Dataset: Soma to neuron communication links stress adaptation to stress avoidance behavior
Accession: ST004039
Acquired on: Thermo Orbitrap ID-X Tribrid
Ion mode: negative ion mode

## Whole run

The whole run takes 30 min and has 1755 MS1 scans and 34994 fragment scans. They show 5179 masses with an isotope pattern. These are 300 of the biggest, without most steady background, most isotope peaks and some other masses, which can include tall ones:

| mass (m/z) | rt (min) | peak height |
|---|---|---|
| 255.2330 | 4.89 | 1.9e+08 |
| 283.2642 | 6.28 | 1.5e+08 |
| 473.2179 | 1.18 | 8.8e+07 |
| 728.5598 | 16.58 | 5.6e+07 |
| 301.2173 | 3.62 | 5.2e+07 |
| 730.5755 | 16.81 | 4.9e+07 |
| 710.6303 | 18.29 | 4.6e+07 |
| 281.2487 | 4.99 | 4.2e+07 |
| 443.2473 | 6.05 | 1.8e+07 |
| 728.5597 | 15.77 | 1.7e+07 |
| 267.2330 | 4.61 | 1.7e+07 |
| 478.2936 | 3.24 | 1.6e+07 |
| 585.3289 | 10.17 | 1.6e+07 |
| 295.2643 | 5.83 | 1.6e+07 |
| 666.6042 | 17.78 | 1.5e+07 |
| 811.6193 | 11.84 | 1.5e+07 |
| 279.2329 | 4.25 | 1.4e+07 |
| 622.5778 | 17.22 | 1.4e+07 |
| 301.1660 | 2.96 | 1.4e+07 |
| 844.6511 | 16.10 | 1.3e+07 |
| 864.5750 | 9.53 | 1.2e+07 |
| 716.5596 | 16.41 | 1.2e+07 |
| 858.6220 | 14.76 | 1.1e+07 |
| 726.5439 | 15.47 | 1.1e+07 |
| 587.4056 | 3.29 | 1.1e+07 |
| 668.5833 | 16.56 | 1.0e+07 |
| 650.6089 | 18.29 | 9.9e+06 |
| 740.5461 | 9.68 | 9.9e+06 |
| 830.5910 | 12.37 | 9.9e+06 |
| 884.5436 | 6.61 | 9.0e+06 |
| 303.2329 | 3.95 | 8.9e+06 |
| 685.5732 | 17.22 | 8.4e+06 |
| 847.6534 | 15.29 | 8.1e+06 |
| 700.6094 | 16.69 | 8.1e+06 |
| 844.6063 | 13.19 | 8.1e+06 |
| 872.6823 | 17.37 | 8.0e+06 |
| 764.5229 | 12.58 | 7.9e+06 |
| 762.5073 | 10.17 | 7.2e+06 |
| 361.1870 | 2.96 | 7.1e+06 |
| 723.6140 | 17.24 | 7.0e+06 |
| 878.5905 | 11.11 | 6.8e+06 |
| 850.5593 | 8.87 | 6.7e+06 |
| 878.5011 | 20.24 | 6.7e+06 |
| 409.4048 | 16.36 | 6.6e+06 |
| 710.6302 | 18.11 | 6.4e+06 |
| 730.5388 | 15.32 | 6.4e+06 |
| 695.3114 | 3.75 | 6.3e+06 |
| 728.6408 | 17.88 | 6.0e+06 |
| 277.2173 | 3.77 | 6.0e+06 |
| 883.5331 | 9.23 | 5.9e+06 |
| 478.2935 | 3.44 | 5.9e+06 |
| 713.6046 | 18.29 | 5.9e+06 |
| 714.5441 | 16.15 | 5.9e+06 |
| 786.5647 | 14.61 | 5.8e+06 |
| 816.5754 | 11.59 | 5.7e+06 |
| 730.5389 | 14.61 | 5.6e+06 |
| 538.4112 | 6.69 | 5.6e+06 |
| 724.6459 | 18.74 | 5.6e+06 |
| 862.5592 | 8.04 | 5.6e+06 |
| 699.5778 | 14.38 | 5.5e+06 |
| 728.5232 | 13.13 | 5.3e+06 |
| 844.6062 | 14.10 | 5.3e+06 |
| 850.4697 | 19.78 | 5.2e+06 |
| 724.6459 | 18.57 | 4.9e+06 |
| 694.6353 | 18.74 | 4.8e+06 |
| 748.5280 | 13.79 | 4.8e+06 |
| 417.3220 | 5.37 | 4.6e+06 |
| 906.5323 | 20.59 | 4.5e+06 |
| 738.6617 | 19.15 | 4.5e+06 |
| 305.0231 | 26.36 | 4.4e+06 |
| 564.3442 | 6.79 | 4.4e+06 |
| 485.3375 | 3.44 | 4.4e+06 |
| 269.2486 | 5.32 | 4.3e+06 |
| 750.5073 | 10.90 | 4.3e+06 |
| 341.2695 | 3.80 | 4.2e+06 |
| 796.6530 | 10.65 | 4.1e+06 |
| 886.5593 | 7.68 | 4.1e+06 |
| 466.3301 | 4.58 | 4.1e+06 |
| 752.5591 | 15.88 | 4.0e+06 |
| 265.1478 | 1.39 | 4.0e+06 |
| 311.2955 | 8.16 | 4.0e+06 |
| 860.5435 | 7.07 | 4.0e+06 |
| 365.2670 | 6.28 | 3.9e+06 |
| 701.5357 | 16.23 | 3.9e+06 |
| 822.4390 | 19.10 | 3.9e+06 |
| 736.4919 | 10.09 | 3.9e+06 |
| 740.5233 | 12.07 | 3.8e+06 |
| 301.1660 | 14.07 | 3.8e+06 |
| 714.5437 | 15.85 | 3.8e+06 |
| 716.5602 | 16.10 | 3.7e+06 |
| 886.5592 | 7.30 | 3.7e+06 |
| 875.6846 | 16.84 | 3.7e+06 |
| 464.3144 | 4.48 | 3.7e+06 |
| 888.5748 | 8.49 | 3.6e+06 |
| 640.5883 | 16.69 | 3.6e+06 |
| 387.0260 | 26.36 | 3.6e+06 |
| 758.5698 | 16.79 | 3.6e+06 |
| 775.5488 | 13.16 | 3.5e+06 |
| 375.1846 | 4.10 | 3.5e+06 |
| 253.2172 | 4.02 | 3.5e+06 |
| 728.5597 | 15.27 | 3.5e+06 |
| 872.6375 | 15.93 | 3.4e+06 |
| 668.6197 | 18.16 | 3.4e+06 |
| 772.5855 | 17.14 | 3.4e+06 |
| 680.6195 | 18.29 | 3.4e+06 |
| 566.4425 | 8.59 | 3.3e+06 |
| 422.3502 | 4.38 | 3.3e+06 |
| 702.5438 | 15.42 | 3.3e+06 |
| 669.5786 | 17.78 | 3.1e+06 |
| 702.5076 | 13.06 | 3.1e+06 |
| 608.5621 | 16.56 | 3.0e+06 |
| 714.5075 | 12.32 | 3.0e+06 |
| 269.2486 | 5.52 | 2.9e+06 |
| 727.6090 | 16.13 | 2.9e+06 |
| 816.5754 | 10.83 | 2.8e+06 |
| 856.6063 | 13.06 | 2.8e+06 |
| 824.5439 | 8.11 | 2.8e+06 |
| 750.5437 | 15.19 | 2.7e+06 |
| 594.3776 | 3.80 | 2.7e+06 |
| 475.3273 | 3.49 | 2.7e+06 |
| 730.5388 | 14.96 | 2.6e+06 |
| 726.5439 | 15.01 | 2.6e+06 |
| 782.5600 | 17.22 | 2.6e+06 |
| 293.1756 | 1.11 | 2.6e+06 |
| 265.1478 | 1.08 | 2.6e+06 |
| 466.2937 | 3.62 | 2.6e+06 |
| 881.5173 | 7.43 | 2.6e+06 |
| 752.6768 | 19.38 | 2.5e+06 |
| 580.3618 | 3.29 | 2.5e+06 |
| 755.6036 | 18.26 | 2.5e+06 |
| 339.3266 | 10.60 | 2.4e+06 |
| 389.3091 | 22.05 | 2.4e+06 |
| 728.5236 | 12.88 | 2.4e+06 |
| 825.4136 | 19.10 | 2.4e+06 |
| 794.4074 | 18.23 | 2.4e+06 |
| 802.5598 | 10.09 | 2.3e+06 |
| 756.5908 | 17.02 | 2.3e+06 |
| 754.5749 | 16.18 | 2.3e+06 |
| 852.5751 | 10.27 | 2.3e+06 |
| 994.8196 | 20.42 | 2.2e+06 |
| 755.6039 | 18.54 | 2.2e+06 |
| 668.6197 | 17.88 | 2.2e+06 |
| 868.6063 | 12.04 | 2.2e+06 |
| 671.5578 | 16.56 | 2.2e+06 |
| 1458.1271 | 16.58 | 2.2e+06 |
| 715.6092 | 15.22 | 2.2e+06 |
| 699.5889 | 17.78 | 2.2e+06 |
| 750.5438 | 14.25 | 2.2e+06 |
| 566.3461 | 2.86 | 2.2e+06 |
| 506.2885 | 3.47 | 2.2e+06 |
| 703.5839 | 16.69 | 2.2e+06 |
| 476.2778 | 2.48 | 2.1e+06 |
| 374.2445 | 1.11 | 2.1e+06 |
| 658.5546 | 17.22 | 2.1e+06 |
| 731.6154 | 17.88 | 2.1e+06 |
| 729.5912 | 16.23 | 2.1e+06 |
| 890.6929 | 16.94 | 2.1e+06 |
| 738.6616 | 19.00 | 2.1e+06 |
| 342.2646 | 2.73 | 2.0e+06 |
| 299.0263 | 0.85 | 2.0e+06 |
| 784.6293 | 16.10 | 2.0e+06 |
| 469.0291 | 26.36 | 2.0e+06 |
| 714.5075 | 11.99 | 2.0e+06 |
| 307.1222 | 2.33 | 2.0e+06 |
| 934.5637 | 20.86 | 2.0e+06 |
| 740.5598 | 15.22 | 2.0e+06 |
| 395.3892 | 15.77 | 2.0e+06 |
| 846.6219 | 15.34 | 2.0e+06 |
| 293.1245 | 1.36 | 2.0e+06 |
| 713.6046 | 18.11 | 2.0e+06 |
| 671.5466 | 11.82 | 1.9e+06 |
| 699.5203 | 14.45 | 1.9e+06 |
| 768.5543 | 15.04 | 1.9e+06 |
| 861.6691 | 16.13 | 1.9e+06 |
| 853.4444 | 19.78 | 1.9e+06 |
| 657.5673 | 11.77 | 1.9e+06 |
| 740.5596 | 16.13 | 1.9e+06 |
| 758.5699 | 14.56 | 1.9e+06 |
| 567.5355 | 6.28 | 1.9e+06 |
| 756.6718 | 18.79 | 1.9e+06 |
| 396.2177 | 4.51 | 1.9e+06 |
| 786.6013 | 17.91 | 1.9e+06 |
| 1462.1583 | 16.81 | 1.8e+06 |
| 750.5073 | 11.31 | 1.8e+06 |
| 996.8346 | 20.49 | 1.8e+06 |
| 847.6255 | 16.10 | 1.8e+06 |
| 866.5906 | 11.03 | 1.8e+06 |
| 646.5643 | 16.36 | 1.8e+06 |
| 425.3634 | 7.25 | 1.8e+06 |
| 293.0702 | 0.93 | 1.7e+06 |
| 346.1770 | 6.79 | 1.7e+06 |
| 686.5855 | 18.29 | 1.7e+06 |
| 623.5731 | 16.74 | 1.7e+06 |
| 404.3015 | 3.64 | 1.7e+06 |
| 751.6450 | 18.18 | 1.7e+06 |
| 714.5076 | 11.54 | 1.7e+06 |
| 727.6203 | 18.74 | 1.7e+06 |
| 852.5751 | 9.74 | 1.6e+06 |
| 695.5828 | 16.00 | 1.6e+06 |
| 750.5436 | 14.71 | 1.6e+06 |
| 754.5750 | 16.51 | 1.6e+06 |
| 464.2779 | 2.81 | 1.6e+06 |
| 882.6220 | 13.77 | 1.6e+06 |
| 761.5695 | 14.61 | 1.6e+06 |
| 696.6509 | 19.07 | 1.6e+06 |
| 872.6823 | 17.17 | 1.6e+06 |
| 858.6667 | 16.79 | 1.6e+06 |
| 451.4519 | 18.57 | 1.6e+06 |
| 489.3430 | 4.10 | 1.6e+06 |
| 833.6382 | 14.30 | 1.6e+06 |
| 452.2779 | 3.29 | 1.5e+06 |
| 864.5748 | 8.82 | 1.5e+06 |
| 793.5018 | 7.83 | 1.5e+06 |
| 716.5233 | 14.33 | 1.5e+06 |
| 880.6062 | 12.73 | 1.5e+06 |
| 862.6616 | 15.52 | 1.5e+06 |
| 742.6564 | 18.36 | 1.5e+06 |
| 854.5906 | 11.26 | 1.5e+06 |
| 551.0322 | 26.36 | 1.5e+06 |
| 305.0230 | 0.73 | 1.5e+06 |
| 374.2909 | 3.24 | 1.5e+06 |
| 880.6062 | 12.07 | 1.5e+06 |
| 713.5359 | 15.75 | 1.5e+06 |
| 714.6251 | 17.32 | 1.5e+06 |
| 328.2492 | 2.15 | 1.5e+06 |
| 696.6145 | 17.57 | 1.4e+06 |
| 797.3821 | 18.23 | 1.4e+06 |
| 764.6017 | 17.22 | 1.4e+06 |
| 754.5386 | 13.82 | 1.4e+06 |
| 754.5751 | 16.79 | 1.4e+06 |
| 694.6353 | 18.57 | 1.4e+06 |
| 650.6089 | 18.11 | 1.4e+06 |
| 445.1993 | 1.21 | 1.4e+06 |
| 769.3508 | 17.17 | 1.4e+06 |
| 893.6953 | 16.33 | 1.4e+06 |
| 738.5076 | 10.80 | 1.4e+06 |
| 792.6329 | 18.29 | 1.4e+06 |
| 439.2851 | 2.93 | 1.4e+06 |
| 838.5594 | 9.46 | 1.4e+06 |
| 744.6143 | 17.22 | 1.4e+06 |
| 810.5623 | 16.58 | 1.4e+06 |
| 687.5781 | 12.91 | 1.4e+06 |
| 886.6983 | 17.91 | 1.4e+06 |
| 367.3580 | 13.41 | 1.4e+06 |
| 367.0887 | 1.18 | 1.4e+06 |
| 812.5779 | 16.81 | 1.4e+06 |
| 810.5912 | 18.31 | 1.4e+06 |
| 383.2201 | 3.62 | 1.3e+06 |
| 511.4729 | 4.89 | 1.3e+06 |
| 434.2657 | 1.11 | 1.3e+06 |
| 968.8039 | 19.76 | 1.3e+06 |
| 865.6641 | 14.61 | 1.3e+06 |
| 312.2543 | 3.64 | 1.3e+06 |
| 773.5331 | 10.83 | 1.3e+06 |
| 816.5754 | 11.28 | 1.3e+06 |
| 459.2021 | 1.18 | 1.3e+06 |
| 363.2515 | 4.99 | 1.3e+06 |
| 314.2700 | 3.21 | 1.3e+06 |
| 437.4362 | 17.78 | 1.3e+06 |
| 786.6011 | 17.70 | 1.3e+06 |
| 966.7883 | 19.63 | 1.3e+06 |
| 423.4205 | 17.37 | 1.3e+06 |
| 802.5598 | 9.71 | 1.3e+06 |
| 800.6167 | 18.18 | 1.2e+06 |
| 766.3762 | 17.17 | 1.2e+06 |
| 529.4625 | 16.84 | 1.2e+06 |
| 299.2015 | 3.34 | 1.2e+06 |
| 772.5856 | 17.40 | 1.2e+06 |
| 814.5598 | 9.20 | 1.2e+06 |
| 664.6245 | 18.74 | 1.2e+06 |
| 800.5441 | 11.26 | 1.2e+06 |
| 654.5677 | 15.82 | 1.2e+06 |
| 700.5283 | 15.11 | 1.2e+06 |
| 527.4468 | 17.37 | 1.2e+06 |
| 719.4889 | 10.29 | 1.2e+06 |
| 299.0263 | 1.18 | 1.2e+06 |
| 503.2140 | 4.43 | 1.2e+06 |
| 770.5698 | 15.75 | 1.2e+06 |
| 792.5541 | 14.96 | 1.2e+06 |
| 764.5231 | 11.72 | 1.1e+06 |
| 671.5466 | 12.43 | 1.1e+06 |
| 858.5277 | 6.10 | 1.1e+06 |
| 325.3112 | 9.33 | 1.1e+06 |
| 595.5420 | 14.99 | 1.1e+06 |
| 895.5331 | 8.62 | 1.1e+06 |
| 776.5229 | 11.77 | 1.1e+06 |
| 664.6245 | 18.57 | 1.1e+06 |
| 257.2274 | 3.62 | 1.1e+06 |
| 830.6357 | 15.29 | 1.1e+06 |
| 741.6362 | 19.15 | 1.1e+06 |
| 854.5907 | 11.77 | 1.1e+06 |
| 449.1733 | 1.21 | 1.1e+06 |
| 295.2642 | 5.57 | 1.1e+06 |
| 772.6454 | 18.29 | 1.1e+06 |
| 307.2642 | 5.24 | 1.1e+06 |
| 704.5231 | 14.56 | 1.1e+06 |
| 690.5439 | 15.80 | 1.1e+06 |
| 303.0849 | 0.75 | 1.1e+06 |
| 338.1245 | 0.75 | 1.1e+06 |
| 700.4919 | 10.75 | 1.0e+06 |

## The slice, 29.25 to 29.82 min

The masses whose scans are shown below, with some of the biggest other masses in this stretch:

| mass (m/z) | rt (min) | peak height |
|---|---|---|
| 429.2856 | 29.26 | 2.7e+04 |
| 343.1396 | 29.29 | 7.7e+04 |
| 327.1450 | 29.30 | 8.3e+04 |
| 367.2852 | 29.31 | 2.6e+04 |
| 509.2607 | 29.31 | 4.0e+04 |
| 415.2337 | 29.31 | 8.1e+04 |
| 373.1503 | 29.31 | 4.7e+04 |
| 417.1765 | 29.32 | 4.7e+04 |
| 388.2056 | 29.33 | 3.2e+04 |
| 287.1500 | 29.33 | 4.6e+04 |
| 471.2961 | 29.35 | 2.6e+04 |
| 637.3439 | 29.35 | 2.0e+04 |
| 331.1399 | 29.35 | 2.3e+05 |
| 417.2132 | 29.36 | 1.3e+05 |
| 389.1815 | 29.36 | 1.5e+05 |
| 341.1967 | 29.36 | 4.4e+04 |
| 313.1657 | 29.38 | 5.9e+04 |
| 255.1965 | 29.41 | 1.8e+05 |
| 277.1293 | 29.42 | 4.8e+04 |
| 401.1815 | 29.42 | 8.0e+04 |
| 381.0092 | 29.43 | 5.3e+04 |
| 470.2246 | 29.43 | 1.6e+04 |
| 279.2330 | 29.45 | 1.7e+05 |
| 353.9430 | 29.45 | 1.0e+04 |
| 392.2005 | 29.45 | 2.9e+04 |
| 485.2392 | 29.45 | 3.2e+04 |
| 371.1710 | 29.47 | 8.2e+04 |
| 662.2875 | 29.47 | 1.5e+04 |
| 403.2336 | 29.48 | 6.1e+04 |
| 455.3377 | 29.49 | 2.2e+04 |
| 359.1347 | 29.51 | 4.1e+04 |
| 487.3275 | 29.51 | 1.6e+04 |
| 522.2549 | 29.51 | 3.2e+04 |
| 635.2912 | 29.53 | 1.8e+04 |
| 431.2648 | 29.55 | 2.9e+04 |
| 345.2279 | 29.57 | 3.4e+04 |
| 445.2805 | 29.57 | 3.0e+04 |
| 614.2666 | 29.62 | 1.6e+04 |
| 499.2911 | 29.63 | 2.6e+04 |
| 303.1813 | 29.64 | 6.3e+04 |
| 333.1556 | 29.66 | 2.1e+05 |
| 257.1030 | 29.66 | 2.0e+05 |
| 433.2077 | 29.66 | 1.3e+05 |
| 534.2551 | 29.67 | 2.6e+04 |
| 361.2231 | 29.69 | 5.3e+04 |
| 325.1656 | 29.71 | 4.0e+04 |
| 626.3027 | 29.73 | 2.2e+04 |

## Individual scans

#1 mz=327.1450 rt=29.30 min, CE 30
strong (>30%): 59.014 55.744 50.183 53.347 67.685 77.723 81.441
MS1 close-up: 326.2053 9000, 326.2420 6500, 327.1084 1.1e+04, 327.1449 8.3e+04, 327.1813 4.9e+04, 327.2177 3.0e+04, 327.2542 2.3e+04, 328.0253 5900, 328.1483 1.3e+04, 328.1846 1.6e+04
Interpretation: Best ion formula, uncertain: C16H23O7-. This scan alone may not settle the call. Much of the strong signal is not assigned to this ion. The spectrum may be mixed.

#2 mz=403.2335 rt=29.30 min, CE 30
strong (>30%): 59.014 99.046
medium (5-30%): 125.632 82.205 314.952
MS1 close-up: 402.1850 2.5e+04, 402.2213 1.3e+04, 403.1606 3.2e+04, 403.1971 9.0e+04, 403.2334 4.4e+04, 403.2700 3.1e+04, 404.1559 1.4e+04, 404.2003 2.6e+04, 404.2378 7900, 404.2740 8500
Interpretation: Ion formula C20H35O8-; adduct and structure open. The spectrum may be mixed.
Fragment ions:
  59.014 C2H3O2-
  99.046 C5H7O2-

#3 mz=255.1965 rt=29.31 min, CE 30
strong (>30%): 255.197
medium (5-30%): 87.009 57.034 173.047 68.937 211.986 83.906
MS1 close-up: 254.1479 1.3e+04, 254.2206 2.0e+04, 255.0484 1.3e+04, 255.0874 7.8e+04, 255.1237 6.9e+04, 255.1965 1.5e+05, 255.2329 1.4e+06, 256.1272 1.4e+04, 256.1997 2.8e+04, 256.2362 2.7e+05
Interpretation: Best ion formula, uncertain: C15H27O3-. This scan alone may not settle the call. The spectrum may be mixed.

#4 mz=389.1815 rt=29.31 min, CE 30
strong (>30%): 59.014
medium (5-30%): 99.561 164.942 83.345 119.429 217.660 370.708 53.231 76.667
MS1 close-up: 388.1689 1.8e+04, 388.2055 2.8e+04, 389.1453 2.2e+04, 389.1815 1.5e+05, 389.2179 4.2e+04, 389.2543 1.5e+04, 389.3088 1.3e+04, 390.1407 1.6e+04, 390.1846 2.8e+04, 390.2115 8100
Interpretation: Ion formula C18H29O9-; adduct and structure open. Much of the strong signal is not assigned to this ion.

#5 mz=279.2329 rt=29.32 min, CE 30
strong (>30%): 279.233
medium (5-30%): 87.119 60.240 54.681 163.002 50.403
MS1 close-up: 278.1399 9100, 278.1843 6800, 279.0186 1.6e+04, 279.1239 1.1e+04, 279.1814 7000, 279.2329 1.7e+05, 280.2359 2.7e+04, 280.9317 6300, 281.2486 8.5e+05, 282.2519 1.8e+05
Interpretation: Ion formula C18H31O2-; adduct and structure open. This scan alone may not settle the call.

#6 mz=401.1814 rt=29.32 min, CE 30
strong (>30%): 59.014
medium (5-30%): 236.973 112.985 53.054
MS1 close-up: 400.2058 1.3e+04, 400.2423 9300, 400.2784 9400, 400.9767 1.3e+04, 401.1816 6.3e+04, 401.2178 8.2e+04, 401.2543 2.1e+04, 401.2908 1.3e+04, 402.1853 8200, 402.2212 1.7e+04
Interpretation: Best ion formula, uncertain: C19H29O9-. This scan alone may not settle the call. The spectrum may be mixed.
Fragment ions:
  59.014 C2H3O2-

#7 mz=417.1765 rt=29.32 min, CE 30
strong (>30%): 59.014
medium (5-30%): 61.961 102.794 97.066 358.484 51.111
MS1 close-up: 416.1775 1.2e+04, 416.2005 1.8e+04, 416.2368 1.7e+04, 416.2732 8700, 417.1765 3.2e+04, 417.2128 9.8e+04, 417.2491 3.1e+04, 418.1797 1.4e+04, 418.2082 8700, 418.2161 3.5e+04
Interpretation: Ion formula C19H29O10-; adduct and structure open. The spectrum may be mixed.
Fragment ions:
  59.014 C2H3O2-
  97.066 C6H9O-

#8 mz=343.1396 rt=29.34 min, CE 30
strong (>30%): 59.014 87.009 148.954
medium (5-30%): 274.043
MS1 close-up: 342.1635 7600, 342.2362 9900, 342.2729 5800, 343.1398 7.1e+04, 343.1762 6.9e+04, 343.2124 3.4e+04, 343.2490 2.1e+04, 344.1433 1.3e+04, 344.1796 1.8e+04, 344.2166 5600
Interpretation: Best ion formula, uncertain: C16H23O8-. The spectrum may be mixed.
Fragment ions:
  59.014 C2H3O2-
  87.009 C3H3O3-

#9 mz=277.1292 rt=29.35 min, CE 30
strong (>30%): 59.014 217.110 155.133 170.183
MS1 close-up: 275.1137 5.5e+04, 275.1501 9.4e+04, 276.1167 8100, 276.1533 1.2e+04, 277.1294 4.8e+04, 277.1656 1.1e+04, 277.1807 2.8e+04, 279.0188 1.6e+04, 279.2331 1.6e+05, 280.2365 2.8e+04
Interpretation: Ion formula C12H21O7-; adduct and structure open.

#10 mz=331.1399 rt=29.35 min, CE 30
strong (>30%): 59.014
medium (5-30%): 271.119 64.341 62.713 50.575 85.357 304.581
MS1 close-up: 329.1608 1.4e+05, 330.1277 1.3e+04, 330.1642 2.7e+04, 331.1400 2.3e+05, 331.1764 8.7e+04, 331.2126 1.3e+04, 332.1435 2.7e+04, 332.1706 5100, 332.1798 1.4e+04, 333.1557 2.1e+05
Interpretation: Ion formula C15H23O8-; adduct and structure open.
Fragment ions:
  59.014 C2H3O2-
  271.119 C13H19O6- (loss of C2H4O2)

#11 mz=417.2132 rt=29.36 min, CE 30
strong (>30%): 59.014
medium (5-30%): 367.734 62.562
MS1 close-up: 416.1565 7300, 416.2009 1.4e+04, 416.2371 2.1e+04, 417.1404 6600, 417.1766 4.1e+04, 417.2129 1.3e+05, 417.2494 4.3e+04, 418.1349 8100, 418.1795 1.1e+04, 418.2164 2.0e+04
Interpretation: Ion formula C20H33O9-; adduct and structure open. This scan alone may not settle the call.
Fragment ions:
  59.014 C2H3O2-

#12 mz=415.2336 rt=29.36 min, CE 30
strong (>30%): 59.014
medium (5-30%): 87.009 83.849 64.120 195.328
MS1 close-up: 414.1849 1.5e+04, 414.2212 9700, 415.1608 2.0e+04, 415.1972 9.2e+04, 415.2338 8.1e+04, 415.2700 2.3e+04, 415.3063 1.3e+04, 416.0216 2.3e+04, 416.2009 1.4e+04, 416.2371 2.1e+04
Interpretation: Ion formula C21H35O8-; adduct and structure open. The spectrum may be mixed.
Fragment ions:
  59.014 C2H3O2-
  87.009 C3H3O3-

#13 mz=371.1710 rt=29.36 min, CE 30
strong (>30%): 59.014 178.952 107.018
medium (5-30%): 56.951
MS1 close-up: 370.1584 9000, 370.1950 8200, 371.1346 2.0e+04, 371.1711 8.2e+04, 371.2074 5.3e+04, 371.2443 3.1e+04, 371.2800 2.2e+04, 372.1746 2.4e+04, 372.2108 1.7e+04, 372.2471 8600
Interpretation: Best ion formula, uncertain: C18H27O8-. The spectrum may be mixed.
Fragment ions:
  59.014 C2H3O2-

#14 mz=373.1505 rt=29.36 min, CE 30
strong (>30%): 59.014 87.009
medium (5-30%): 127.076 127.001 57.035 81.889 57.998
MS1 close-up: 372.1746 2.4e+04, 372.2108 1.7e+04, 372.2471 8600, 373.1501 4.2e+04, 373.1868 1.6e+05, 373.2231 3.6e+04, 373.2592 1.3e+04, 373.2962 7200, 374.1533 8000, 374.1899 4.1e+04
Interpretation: Best ion formula, uncertain: C17H25O9-. This scan alone may not settle the call. The spectrum may be mixed.
Fragment ions:
  57.035 C3H5O-
  59.014 C2H3O2-
  87.009 C3H3O3-
  127.076 C7H11O2-

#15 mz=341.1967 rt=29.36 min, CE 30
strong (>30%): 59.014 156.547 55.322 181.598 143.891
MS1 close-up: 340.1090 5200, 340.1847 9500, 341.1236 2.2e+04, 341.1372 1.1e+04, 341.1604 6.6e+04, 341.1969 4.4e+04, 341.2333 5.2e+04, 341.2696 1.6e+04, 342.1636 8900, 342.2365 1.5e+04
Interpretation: Best ion formula, uncertain: C18H29O6-. This scan alone may not settle the call. Much of the strong signal is not assigned to this ion. The spectrum may be mixed.

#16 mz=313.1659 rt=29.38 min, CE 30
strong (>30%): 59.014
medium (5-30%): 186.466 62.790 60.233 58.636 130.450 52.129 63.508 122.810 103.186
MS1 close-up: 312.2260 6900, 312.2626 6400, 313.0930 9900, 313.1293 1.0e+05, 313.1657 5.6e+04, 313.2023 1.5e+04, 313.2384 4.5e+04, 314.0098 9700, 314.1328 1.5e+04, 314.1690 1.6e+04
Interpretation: Ion formula C16H25O6-; adduct and structure open. This scan alone may not settle the call. Much of the strong signal is not assigned to this ion. The spectrum may be mixed.

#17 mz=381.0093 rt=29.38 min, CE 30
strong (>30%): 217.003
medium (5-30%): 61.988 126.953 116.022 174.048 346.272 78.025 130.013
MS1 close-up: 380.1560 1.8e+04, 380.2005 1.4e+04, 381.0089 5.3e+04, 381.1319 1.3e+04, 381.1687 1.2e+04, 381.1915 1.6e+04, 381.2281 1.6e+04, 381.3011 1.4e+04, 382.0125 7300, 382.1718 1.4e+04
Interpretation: Tentative formulas, best first: C10H14N4O6PS2- 0.21. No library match. The spectrum may be mixed.

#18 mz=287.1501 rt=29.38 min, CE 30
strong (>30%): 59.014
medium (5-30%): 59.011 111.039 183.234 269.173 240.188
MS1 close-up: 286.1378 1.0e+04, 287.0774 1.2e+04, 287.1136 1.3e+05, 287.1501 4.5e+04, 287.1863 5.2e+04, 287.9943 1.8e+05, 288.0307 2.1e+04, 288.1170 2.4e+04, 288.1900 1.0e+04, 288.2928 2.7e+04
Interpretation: Ion C14H23O6-, likely [M-H]- of C14H24O6; structure open. This scan alone may not settle the call. The spectrum may be mixed.
Fragment ions:
  59.014 C2H3O2-

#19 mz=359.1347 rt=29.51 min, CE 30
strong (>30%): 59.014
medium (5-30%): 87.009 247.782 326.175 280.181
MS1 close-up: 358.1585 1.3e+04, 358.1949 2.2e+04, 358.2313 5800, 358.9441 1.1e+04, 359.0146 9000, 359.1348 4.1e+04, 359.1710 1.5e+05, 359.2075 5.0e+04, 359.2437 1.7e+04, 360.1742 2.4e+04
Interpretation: Best ion formula, uncertain: C16H23O9-. The spectrum may be mixed.
Fragment ions:
  59.014 C2H3O2-
  87.009 C3H3O3-

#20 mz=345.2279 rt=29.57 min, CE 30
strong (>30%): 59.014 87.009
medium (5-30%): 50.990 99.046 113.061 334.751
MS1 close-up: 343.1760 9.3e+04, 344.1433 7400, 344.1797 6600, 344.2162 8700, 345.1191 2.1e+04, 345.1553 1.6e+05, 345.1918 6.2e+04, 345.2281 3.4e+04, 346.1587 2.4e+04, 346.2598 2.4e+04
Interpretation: Best ion formula, uncertain: C18H33O6-. The spectrum may be mixed.
Fragment ions:
  59.014 C2H3O2-
  87.009 C3H3O3-
  99.046 C5H7O2-
  113.061 C6H9O2-

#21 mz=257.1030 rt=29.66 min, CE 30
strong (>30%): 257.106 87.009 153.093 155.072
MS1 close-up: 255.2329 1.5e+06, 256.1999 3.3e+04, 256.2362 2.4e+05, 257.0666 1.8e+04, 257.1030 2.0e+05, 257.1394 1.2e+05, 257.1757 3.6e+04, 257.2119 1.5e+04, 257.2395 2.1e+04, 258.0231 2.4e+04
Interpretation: Ion formula C12H17O6-; adduct and structure open.
Fragment ions:
  87.009 C3H3O3- (loss of C9H14O3)
  153.093 C9H13O2- (loss of C3H4O4)
  155.072 C8H11O3- (loss of C4H6O3)
  257.106 C12H17O6- precursor

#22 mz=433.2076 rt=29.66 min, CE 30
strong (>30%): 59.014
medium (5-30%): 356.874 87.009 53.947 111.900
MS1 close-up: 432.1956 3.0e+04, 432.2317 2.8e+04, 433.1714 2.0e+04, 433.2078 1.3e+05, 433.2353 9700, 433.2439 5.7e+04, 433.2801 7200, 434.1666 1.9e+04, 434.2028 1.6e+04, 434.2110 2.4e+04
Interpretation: Ion formula C20H33O10-; adduct and structure open.
Fragment ions:
  59.014 C2H3O2-
  87.009 C3H3O3-

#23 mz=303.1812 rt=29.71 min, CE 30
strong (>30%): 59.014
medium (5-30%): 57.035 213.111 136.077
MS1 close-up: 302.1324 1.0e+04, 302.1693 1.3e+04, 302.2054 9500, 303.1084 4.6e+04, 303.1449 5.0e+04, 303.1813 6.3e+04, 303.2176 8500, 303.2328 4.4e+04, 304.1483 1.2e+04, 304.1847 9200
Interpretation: Ion formula C15H27O6-; adduct and structure open.
Fragment ions:
  57.035 C3H5O-
  59.014 C2H3O2-

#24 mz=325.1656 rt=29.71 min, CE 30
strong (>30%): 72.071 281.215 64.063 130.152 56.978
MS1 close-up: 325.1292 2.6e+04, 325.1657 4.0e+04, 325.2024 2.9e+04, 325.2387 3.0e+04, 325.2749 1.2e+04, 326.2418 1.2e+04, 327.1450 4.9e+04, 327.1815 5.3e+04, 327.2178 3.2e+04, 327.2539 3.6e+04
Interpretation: Best ion formula, uncertain: C17H25O6-. Another ion of the same compound would help confirm this. Much of the strong signal is not assigned to this ion. The spectrum may be mixed.

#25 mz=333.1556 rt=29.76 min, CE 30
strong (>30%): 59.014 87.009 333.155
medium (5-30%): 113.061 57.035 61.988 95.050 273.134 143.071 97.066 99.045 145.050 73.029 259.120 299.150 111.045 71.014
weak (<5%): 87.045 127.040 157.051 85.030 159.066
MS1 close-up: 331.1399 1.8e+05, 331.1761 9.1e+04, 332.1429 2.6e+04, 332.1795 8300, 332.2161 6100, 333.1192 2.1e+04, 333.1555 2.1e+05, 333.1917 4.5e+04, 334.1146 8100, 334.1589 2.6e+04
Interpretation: Ion formula C15H25O8-; adduct and structure open.
Fragment ions:
  57.035 C3H5O-
  59.014 C2H3O2-
  71.014 C3H3O2-
  73.029 C3H5O2-
  85.030 C4H5O2-
  87.009 C3H3O3-
  87.045 C4H7O2-
  95.050 C6H7O-
  97.066 C6H9O-
  99.045 C5H7O2-
  111.045 C6H7O2-
  113.061 C6H9O2-
  127.040 C6H7O3-
  143.071 C7H11O3- (loss of C8H14O5)
  145.050 C6H9O4- (loss of C9H16O4)
  157.051 C7H9O4- (loss of C8H16O4)
  273.134 C13H21O6- (loss of C2H4O2)
  333.155 C15H25O8- precursor

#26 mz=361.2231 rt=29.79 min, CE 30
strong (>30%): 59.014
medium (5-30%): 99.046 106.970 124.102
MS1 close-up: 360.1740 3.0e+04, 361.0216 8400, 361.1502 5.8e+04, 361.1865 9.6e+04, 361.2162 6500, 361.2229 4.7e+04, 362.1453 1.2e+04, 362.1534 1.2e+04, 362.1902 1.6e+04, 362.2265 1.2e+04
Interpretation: Ion formula C18H33O7-; adduct and structure open.
Fragment ions:
  59.014 C2H3O2-
  99.046 C5H7O2-

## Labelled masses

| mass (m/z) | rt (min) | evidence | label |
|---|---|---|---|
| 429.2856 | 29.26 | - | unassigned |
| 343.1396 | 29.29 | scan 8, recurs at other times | tentatively C16H23O8- (the spectrum may be mixed) (perhaps background, or a peak's tail) |
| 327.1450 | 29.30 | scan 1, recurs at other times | tentatively C16H23O7- (the spectrum may be mixed) (perhaps background, or a peak's tail) |
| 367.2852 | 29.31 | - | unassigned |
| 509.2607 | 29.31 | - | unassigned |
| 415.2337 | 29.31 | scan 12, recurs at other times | C21H35O8- (the spectrum may be mixed) (perhaps background, or a peak's tail) |
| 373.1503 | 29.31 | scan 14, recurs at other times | tentatively C17H25O9- (the spectrum may be mixed) (perhaps background, or a peak's tail) |
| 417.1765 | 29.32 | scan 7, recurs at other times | C19H29O10- (the spectrum may be mixed) (perhaps background, or a peak's tail) |
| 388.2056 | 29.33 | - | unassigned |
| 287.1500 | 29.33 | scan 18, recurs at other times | probably C14H24O6 [M-H]- (the spectrum may be mixed) (perhaps background, or a peak's tail) |
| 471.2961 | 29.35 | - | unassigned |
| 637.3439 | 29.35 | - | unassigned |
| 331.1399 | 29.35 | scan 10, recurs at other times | C15H23O8- (perhaps background, or a peak's tail) |
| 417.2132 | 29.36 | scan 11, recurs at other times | probably C20H33O9- (perhaps background, or a peak's tail) |
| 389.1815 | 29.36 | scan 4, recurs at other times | probably C18H29O9- (the spectrum may be mixed) (perhaps background, or a peak's tail) |
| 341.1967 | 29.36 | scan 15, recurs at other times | tentatively C18H29O6- (the spectrum may be mixed) (perhaps background, or a peak's tail) |
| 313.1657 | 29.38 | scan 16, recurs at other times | probably C16H25O6- (the spectrum may be mixed) (perhaps background, or a peak's tail) |
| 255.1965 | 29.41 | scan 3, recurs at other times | tentatively C15H27O3- (the spectrum may be mixed) (perhaps background, or a peak's tail) |
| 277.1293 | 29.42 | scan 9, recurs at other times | probably C12H21O7- (perhaps background, or a peak's tail) |
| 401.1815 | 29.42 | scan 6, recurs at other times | tentatively C19H29O9- (the spectrum may be mixed) (perhaps background, or a peak's tail) |
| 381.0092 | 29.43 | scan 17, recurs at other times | unassigned (perhaps background, or a peak's tail) |
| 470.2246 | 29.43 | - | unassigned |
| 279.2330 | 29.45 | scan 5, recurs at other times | probably C18H31O2- (perhaps background, or a peak's tail) |
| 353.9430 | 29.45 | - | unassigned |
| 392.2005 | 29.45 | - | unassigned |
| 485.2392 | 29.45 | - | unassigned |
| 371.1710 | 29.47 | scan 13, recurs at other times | tentatively C18H27O8- (the spectrum may be mixed) (perhaps background, or a peak's tail) |
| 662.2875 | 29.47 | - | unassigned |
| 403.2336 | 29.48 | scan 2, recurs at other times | C20H35O8- (the spectrum may be mixed) (perhaps background, or a peak's tail) |
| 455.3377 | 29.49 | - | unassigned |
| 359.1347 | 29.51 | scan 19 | tentatively C16H23O9- (the spectrum may be mixed) |
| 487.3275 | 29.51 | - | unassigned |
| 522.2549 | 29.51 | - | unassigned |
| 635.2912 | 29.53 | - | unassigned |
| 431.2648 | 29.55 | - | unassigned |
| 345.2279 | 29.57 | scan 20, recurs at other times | tentatively C18H33O6- (the spectrum may be mixed) (perhaps background, or a peak's tail) |
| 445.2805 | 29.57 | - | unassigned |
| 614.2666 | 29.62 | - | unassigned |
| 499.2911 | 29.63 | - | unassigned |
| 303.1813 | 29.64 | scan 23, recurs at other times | C15H27O6- (perhaps background, or a peak's tail) |
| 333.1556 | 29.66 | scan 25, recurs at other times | C15H25O8- (perhaps background, or a peak's tail) |
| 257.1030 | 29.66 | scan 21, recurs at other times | C12H17O6- (perhaps background, or a peak's tail) |
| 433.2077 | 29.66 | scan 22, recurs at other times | C20H33O10- (perhaps background, or a peak's tail) |
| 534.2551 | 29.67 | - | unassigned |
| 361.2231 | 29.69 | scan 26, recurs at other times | C18H33O7- (perhaps background, or a peak's tail) |
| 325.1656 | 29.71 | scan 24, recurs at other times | tentatively C17H25O6- (the spectrum may be mixed) (perhaps background, or a peak's tail) |
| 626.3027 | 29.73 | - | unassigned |